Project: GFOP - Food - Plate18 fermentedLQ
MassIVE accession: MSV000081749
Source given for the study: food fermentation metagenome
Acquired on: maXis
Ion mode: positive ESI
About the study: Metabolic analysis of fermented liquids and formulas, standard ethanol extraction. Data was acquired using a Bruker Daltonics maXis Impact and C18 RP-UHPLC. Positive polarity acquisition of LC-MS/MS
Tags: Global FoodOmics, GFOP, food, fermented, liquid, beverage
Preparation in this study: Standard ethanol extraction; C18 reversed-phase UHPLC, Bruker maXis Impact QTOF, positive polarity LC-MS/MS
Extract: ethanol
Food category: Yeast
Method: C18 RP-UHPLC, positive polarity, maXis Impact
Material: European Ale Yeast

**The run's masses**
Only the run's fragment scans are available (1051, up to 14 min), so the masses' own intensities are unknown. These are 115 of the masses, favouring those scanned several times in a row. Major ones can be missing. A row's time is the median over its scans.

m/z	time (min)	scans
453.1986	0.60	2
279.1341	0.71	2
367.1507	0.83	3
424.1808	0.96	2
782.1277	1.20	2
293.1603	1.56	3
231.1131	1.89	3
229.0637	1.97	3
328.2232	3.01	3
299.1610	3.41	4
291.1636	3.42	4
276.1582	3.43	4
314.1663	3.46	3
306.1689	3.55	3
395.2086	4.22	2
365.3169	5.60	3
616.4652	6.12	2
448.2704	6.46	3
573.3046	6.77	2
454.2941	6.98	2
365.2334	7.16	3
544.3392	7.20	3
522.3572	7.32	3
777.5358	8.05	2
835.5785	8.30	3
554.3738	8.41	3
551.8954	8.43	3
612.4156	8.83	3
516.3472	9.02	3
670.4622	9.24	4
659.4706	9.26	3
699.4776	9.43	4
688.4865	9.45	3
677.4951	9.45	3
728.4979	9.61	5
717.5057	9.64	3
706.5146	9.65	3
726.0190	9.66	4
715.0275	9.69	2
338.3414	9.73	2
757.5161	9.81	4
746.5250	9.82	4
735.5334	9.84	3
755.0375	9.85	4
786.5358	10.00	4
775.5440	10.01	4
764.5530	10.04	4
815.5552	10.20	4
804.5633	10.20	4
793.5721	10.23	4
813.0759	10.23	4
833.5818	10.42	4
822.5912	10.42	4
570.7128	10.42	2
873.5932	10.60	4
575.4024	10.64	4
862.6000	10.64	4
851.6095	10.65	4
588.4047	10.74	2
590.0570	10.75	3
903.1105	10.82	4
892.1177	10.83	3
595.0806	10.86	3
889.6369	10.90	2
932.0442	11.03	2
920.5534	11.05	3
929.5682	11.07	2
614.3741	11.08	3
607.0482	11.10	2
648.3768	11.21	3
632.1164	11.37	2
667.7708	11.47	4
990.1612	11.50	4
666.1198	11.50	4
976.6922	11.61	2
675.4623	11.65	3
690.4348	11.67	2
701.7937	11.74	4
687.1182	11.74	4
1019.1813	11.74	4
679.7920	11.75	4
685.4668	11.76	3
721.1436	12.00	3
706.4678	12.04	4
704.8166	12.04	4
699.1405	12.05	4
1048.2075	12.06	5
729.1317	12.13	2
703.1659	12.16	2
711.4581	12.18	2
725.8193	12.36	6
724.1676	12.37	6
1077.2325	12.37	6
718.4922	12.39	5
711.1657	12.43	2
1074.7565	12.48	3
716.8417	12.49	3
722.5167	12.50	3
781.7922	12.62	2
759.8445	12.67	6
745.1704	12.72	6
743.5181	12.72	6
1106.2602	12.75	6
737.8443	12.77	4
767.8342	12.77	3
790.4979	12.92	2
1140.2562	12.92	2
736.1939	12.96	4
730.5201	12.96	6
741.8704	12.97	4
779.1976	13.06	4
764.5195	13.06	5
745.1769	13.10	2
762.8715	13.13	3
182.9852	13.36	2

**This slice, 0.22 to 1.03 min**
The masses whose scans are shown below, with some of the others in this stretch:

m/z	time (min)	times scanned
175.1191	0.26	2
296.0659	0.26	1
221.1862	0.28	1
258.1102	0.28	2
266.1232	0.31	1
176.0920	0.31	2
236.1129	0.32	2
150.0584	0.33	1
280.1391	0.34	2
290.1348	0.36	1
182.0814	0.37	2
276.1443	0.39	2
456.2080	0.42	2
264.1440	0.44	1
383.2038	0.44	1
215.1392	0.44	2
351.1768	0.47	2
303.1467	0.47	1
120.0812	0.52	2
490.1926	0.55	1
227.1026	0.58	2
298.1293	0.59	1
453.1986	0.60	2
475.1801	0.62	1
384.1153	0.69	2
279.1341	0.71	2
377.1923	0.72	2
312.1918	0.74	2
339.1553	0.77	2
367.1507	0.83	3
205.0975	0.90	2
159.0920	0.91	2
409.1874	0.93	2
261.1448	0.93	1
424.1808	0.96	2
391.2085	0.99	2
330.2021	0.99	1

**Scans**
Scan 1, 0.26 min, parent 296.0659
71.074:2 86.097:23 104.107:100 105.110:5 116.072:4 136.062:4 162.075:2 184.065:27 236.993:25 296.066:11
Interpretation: Likely Glycero-3-phosphocholine, C[N+](C)(C)CCOP(=O)([O-])OCC(O)CO (C8H20NO6P, [M+K]+). Confidence 0.84.
Chance of each structure for C8H20NO6P [M+K]+: Glycero-3-phosphocholine, C[N+](C)(C)CCOP(=O)([O-])OCC(O)CO, p=84% | other, p=16%
Peaks: m/z 86.097 C5H12N+ | m/z 104.107 C5H14NO+ choline | m/z 236.993 C5H11KO6P+ (piece *CCOP(=O)([O-])OCC(O)CO) | m/z 296.066 C8H20KNO6P+ (precursor)

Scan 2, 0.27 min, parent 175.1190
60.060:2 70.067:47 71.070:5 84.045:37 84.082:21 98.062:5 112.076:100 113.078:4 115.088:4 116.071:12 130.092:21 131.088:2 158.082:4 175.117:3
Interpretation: The ion is C6H15N4O2+. This scan alone may not settle the call.

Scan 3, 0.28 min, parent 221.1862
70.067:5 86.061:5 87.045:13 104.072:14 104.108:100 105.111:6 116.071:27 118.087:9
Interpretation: Candidate ion formulas, none certain: C10H25N2O3+, score 0.73. Under C10H25N2O3+: fragments: 118.087 C5H12NO2+, 116.071 C5H10NO2+, 104.108 C5H14NO+, 104.072 C4H10NO2+, 87.045 C4H7O2+. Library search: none.

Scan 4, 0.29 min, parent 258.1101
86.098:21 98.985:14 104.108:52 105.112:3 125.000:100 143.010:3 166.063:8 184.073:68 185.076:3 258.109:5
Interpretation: Elutes with scan 1, and together they fit one molecule, C8H20NO6P, as [M+K]+ there and [M+H]+ here. Level 2: Glycero-3-phosphocholine | C8H20NO6P | [M+H]+ | C[N+](C)(C)CCOP(=O)([O-])OCC(O)CO No standard was run, so an isomer is possible.
Peaks: m/z 98.985 H4O4P+ | m/z 104.108 C5H14NO+ choline | m/z 125.000 C2H6O4P+ | m/z 166.063 C5H13NO3P+ (piece *P(=O)([O-])OCC[N+](C)(C)C) | m/z 184.073 C5H15NO4P+ phosphocholine head group | m/z 258.109 C8H21NO6P+ (precursor)

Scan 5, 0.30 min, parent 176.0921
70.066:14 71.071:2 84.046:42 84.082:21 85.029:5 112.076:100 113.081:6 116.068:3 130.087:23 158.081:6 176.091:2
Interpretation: Tentatively 2-(ethylamino)pentanedioic acid, CCNC(CCC(=O)O)C(=O)O (C7H13NO4, [M+H]+). Confidence 0.54.
Chance of each structure for C7H13NO4 [M+H]+: 2-(ethylamino)pentanedioic acid, CCNC(CCC(=O)O)C(=O)O, p=54% | other, p=46%
Peaks: m/z 84.082 C5H10N+ loss of C2H4O4 | m/z 85.029 C4H5O2+ loss of C3H9NO2 | m/z 112.076 C6H10NO+ loss of CH2O2 + H2O | m/z 130.087 C6H12NO2+ loss of CH2O2 | m/z 158.081 C7H12NO3+ loss of H2O | m/z 176.091 C7H14NO4+ (precursor)

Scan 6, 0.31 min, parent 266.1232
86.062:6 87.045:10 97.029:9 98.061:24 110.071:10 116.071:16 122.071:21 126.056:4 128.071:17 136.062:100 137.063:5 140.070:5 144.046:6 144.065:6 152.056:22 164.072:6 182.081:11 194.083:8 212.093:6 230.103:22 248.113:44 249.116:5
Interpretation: Likely formula C10H19NO7 ([M+H]+, ion C10H20NO7+). Confidence 0.83.
Chance of each structure for C10H19NO7 [M+H]+: 1-[(3-carboxypropyl)amino]-1-deoxy-fructofuranose, O=C(O)CCCNCC1(O)OC(CO)C(O)C1O, p=19% | O=C(O)CCCNCC1(O)OCC(O)C(O)C1O, p=7% | O=CC(NCCCC(=O)O)C(O)C(O)C(O)CO (in silico), p=4% | O=C(O)CCCNC1C(O)OC(CO)C(O)C1O, p=4% | other, p=66%
Peaks: m/z 87.045 C4H7O2+ | m/z 97.029 C5H5O2+ | m/z 98.061 C5H8NO+ | m/z 116.071 C5H10NO2+ | m/z 126.056 C6H8NO2+ | m/z 128.071 C6H10NO2+ | m/z 140.070 C7H10NO2+ | m/z 144.065 C6H10NO3+ | m/z 152.056 C4H10NO5+ | m/z 164.072 C9H10NO2+ | m/z 182.081 C9H12NO3+ | m/z 212.093 C10H14NO4+ loss of 3 H2O | m/z 230.103 C10H16NO5+ loss of 2 H2O | m/z 248.113 C10H18NO6+ loss of H2O

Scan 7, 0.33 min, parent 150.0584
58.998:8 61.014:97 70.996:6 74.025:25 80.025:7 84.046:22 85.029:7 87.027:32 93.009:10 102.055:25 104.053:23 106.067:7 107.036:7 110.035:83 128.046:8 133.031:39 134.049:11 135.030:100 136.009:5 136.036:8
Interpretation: The ion is C5H12NO2S+. Much of the strong signal is not assigned to this ion.

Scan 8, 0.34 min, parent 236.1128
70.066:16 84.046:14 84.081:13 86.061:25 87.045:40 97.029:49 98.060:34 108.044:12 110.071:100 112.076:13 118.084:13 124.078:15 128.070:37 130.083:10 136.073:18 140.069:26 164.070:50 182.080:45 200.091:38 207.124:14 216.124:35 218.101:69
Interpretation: The ion is C9H18NO6+. Confidence 0.94.
Chance of each structure for C9H17NO6 [M+H]+: CCC(=O)NC1C(O)OC(CO)C(O)C1O, p=7% | CCC(=O)NC(C=O)C(O)C(O)C(O)CO, p=6% | 2-amino-4,5,6-trihydroxy-3-(1-oxopropan-2-yloxy)hexanal, CC(C=O)OC(C(N)C=O)C(O)C(O)CO, p=3% | other, p=84%
Peaks: m/z 70.066 C4H8N+ | m/z 84.081 C5H10N+ | m/z 86.061 C4H8NO+ | m/z 87.045 C4H7O2+ | m/z 97.029 C5H5O2+ | m/z 98.060 C5H8NO+ | m/z 128.070 C6H10NO2+ | m/z 164.070 C9H10NO2+ | m/z 182.080 C9H12NO3+ loss of 3 H2O | m/z 200.091 C9H14NO4+ loss of 2 H2O

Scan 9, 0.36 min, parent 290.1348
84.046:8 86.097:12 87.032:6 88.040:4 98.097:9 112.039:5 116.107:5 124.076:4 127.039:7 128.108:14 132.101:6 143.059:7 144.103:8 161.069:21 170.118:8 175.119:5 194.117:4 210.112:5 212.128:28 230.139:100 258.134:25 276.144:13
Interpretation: Tentative composition C11H20N3O6+. This scan alone may not settle the call.

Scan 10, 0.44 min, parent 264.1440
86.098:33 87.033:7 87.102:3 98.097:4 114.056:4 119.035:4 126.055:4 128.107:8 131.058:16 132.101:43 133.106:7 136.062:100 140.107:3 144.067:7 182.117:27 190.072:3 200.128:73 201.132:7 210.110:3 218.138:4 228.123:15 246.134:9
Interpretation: The ion is C11H22NO6+. Confidence 0.94.
Chance of each structure for C11H21NO6 [M+H]+: CC(C)CC(NCC(=O)C(O)C(O)CO)C(=O)O, p=28% | CC(C)CC(NCC1(O)OCC(O)C1O)C(=O)O (in silico), p=13% | other, p=59%
Peaks: m/z 126.055 C6H8NO2+ | m/z 128.107 C7H14NO+ | m/z 132.101 C6H14NO2+ | m/z 182.117 C10H16NO2+ | m/z 200.128 C10H18NO3+ loss of CH2O2 + H2O | m/z 218.138 C10H20NO4+ loss of CH2O2 | m/z 228.123 C11H18NO4+ loss of 2 H2O | m/z 246.134 C11H20NO5+ loss of H2O

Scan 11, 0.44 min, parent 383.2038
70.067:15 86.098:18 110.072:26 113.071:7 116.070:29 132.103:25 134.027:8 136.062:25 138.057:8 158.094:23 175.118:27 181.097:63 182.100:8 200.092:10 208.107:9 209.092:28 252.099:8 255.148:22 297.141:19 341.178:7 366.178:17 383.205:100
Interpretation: Likely formula C16H26N6O5 ([M+H]+, ion C16H27N6O5+). Confidence 0.87.
Chance of each structure for C16H26N6O5 [M+H]+: PyroGlu-Pro-Arg, NC(N)=NCCCC(NC(=O)C1CCCN1C(=O)C1CCC(=O)N1)C(=O)O, p=53% | other, p=47%
Peaks: m/z 110.072 C5H8N3+ | m/z 113.071 C5H9N2O+ | m/z 116.070 C5H10NO2+ | m/z 132.103 C6H14NO2+ | m/z 181.097 C9H13N2O2+ | m/z 200.092 C9H14NO4+ | m/z 208.107 C8H12N6O+• | m/z 209.092 C10H13N2O3+ | m/z 252.099 C11H14N3O4+ | m/z 366.178 C16H24N5O5+ loss of NH3 | m/z 383.205 C16H27N6O5+ (precursor)

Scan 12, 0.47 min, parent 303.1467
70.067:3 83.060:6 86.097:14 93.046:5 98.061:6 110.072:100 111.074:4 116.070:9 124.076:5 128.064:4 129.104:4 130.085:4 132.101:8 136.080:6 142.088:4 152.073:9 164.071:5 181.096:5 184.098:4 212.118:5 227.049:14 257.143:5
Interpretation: Low-mass fragments fit 116.070 C5H10NO2+, 98.061 C5H8NO+, 86.097 C5H12N+, 83.060 C4H7N2+. Candidate ion formulas, none certain: C15H19N4O3+, score 0.11. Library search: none.

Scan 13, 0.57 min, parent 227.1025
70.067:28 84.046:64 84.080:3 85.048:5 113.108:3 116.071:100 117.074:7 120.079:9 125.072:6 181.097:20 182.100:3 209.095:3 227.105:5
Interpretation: Tentative composition C10H15N2O4+. The call may need more than this one scan. Confidence 0.54.
Peaks: m/z 116.071 C5H10NO2+ | m/z 125.072 C6H9N2O+ | m/z 181.097 C9H13N2O2+ loss of CH2O2 | m/z 227.105 C10H15N2O4+ (precursor)

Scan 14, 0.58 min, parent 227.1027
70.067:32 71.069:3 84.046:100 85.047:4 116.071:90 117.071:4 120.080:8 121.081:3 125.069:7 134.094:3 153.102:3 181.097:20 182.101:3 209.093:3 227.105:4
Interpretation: Tentative composition C10H15N2O4+. The call may need more than this one scan. Confidence 0.66.
Peaks: m/z 84.046 C4H6NO+ | m/z 116.071 C5H10NO2+ | m/z 181.097 C9H13N2O2+ loss of CH2O2 | m/z 227.105 C10H15N2O4+ (precursor)

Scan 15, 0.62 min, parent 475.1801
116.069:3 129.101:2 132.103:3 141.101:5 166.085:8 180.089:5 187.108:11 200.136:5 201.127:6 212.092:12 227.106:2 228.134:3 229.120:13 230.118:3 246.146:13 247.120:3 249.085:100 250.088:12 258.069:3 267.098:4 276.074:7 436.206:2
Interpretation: Tentative composition C20H28N4NaO8+. Confidence 0.77.
Peaks: m/z 166.085 C7H13NNaO2+ | m/z 187.108 C8H15N2O3+ | m/z 200.136 C7H19N3NaO2+ | m/z 201.127 C14H17O+ | m/z 212.092 C10H14NO4+

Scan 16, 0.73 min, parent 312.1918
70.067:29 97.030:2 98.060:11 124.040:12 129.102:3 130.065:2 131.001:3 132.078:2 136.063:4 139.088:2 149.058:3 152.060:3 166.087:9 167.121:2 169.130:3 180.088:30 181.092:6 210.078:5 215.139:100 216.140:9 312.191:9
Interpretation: Tentatively Pro-Pro-Val, CC(C)C(NC(=O)C1CCCN1C(=O)C1CCCN1)C(=O)O or a related isomer (C15H25N3O4, [M+H]+). Confidence 0.64. Likely class: Polypeptides.
Peaks: m/z 98.060 C5H8NO+ | m/z 124.040 C6H6NO2+ | m/z 166.087 C9H12NO2+ | m/z 215.139 C10H19N2O3+ loss of C5H7NO | m/z 312.191 C15H26N3O4+ (precursor)

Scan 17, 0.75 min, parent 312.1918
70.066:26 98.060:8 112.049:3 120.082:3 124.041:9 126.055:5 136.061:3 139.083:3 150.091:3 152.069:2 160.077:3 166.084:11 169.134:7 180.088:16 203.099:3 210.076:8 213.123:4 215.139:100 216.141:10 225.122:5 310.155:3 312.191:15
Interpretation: Tentatively Pro-Pro-Val, CC(C)C(NC(=O)C1CCCN1C(=O)C1CCCN1)C(=O)O or a related isomer (C15H25N3O4, [M+H]+). Confidence 0.63. Likely class: Polypeptides.
Peaks: m/z 98.060 C5H8NO+ | m/z 126.055 C6H8NO2+ | m/z 169.134 C9H17N2O+ | m/z 210.076 C10H12NO4+ | m/z 215.139 C10H19N2O3+ loss of C5H7NO | m/z 312.191 C15H26N3O4+ (precursor)

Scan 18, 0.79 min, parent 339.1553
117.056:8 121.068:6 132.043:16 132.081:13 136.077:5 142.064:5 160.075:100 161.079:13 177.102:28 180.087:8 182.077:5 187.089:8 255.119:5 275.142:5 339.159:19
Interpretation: Precursor loses C6H10O5 to 177.102. Low-mass fragments fit 136.077 C8H10NO+, 132.081 C9H10N+. No formula scored well. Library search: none.

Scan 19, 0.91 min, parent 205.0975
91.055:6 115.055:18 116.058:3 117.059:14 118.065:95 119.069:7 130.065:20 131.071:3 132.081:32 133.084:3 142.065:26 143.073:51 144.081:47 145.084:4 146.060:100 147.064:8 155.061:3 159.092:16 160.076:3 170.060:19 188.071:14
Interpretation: Neutral formula C11H12N2O2 ([M+H]+); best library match Tryptophan, SMILES c1[nH]c2ccccc2c1CC(N)C(=O)O.
Peaks: m/z 91.055 C7H7+ | m/z 115.055 C9H7+ loss of C2H6N2O2 | m/z 118.065 C8H8N+ (piece *c1c[nH]c2ccccc12) | m/z 130.065 C9H8N+ indolylmethyl (quinolinium) | m/z 132.081 C9H10N+ (piece *Cc1c[nH]c2ccccc12) | m/z 142.065 C10H8N+ loss of CH5NO2 | m/z 143.073 C10H9N+• | m/z 144.081 C10H10N+ loss of CH3NO2 | m/z 146.060 C9H8NO+ loss of C2H5NO | m/z 159.092 C10H11N2+ tryptophan immonium | m/z 170.060 C11H8NO+ loss of H2O + NH3 | m/z 188.071 C11H10NO2+ loss of NH3

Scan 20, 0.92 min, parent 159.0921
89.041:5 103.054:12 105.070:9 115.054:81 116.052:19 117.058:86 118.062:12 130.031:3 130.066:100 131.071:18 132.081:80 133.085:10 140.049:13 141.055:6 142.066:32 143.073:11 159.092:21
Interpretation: Likely formula C10H10N2 ([M+H]+, ion C10H11N2+). Confidence 0.94.
Chance of each structure for C10H10N2 [M+H]+: 1,2,3,4-tetrahydropyrrolo[2,3-b]indole, c1ccc2c3c([nH]c2c1)NCC3, p=39% | 3-(aziridin-2-yl)-1H-indole, c1ccc2c(C3CN3)c[nH]c2c1, p=10% | 2-(1H-indol-3-yl)ethanimine, N=CCc1c[nH]c2ccccc12, p=6% | other, p=45%
Peaks: m/z 103.054 C8H7+ loss of C2H4N2 | m/z 105.070 C8H9+ loss of C2H2N2 | m/z 115.054 C9H7+ loss of CH4N2 | m/z 117.058 C8H7N+• | m/z 130.066 C9H8N+ loss of CH3N | m/z 132.081 C9H10N+ loss of HCN | m/z 142.066 C10H8N+ loss of NH3 | m/z 143.073 C10H9N+• | m/z 159.092 C10H11N2+ (precursor)

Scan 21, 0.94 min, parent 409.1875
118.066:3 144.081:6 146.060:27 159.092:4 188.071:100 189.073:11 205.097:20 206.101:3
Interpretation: Elutes with scan 19, and together they fit one molecule, C11H12N2O2, as [M+H]+ there and [2M+H]+ here. That would make the ion C22H25N4O4+.
Peaks: m/z 144.081 C10H10N+ | m/z 146.060 C9H8NO+ | m/z 159.092 C10H11N2+ | m/z 188.071 C11H10NO2+ | m/z 205.097 C11H13N2O2+

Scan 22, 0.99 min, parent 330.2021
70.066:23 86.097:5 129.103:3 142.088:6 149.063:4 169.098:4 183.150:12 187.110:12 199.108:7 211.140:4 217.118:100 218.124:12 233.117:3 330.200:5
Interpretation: Likely formula C15H27N3O5 ([M+H]+, ion C15H28N3O5+). Confidence 0.98.
Chance of each structure for C15H27N3O5 [M+H]+: Ile-Pro-Thr, CCC(C)C(N)C(=O)N1CCCC1C(=O)NC(C(=O)O)C(C)O, p=23% | other, p=77%
Peaks: m/z 70.066 C4H8N+ | m/z 86.097 C5H12N+ | m/z 169.098 C8H13N2O2+ | m/z 183.150 C10H19N2O+ | m/z 199.108 C9H15N2O3+ | m/z 217.118 C9H17N2O4+ | m/z 330.200 C15H28N3O5+ (precursor)

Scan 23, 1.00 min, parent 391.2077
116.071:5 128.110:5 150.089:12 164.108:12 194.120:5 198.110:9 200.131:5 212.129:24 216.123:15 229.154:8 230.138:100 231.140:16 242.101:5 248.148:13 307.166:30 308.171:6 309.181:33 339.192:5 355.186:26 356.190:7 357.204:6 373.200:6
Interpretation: Likely formula C17H30N2O8 ([M+H]+, ion C17H31N2O8+). Confidence 0.92. Likely class: Carboxylic acids and derivatives.
Chance of each structure for C17H30N2O8 [M+H]+: CC(C)CC(NCC(=O)C(O)C(O)C(O)CO)C(=O)N1CCCC1C(=O)O (in silico), p=17% | CCC(C)C(NCC(=O)C(O)C(O)C(O)CO)C(=O)N1CCCC1C(=O)O (in silico), p=3% | other, p=80%
Peaks: m/z 116.071 C5H10NO2+ | m/z 164.108 C10H14NO+ | m/z 212.129 C11H18NO3+ | m/z 216.123 C10H18NO4+ | m/z 229.154 C11H21N2O3+ | m/z 230.138 C11H20NO4+ | m/z 307.166 C16H23N2O4+ | m/z 309.181 C16H25N2O4+ | m/z 355.186 C17H27N2O6+ loss of 2 H2O | m/z 373.200 C17H29N2O7+ loss of H2O

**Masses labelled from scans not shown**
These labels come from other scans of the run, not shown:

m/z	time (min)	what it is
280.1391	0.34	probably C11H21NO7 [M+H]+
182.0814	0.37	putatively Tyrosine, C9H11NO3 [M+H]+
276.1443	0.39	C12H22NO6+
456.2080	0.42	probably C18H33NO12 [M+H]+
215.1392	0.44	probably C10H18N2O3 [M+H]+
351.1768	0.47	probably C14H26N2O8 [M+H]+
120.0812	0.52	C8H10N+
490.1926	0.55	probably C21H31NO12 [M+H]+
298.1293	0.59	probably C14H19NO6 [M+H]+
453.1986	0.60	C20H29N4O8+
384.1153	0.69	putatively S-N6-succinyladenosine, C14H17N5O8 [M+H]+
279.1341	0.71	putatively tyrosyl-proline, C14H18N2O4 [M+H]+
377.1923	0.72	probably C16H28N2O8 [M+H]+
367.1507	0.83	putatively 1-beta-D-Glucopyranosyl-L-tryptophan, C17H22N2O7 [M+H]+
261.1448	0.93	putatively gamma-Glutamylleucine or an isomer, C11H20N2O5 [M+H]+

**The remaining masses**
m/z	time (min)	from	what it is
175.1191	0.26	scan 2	probably C6H15N4O2+
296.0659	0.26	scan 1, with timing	probably [M+K]+ of the molecule that gives 258.1102 (putatively Glycero-3-phosphocholine)
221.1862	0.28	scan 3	no label
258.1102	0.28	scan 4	putatively Glycero-3-phosphocholine, C8H20NO6P [M+H]+
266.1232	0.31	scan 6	probably C10H19NO7 [M+H]+
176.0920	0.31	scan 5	tentatively 2-(ethylamino)pentanedioic acid, C7H13NO4 [M+H]+
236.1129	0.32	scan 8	C9H18NO6+
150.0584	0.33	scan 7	probably C5H12NO2S+ (the spectrum may be mixed)
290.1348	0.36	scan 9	tentatively C11H20N3O6+
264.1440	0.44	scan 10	C11H22NO6+
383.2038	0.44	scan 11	probably C16H26N6O5 [M+H]+
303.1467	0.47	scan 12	no label
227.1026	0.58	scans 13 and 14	tentatively C10H15N2O4+
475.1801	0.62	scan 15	tentatively C20H28N4NaO8+
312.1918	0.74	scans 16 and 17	tentatively Pro-Pro-Val or an isomer, C15H25N3O4 [M+H]+
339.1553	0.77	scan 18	no label
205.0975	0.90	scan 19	putatively Tryptophan, C11H12N2O2 [M+H]+
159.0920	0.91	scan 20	probably C10H10N2 [M+H]+
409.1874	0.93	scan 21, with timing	probably [2M+H]+ of the molecule that gives 205.0975 (putatively Tryptophan)
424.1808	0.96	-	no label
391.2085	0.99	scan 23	probably C17H30N2O8 [M+H]+
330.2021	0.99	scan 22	probably C15H27N3O5 [M+H]+

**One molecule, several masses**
- At 0.28 min, 2 masses probably come from one molecule, putatively Glycero-3-phosphocholine (C8H20NO6P): 258.1102 [M+H]+ and 296.0659 [M+K]+.
- At 0.90 min, 2 masses probably come from one molecule, putatively Tryptophan (C11H12N2O2): 205.0975 [M+H]+ and 409.1874 [2M+H]+.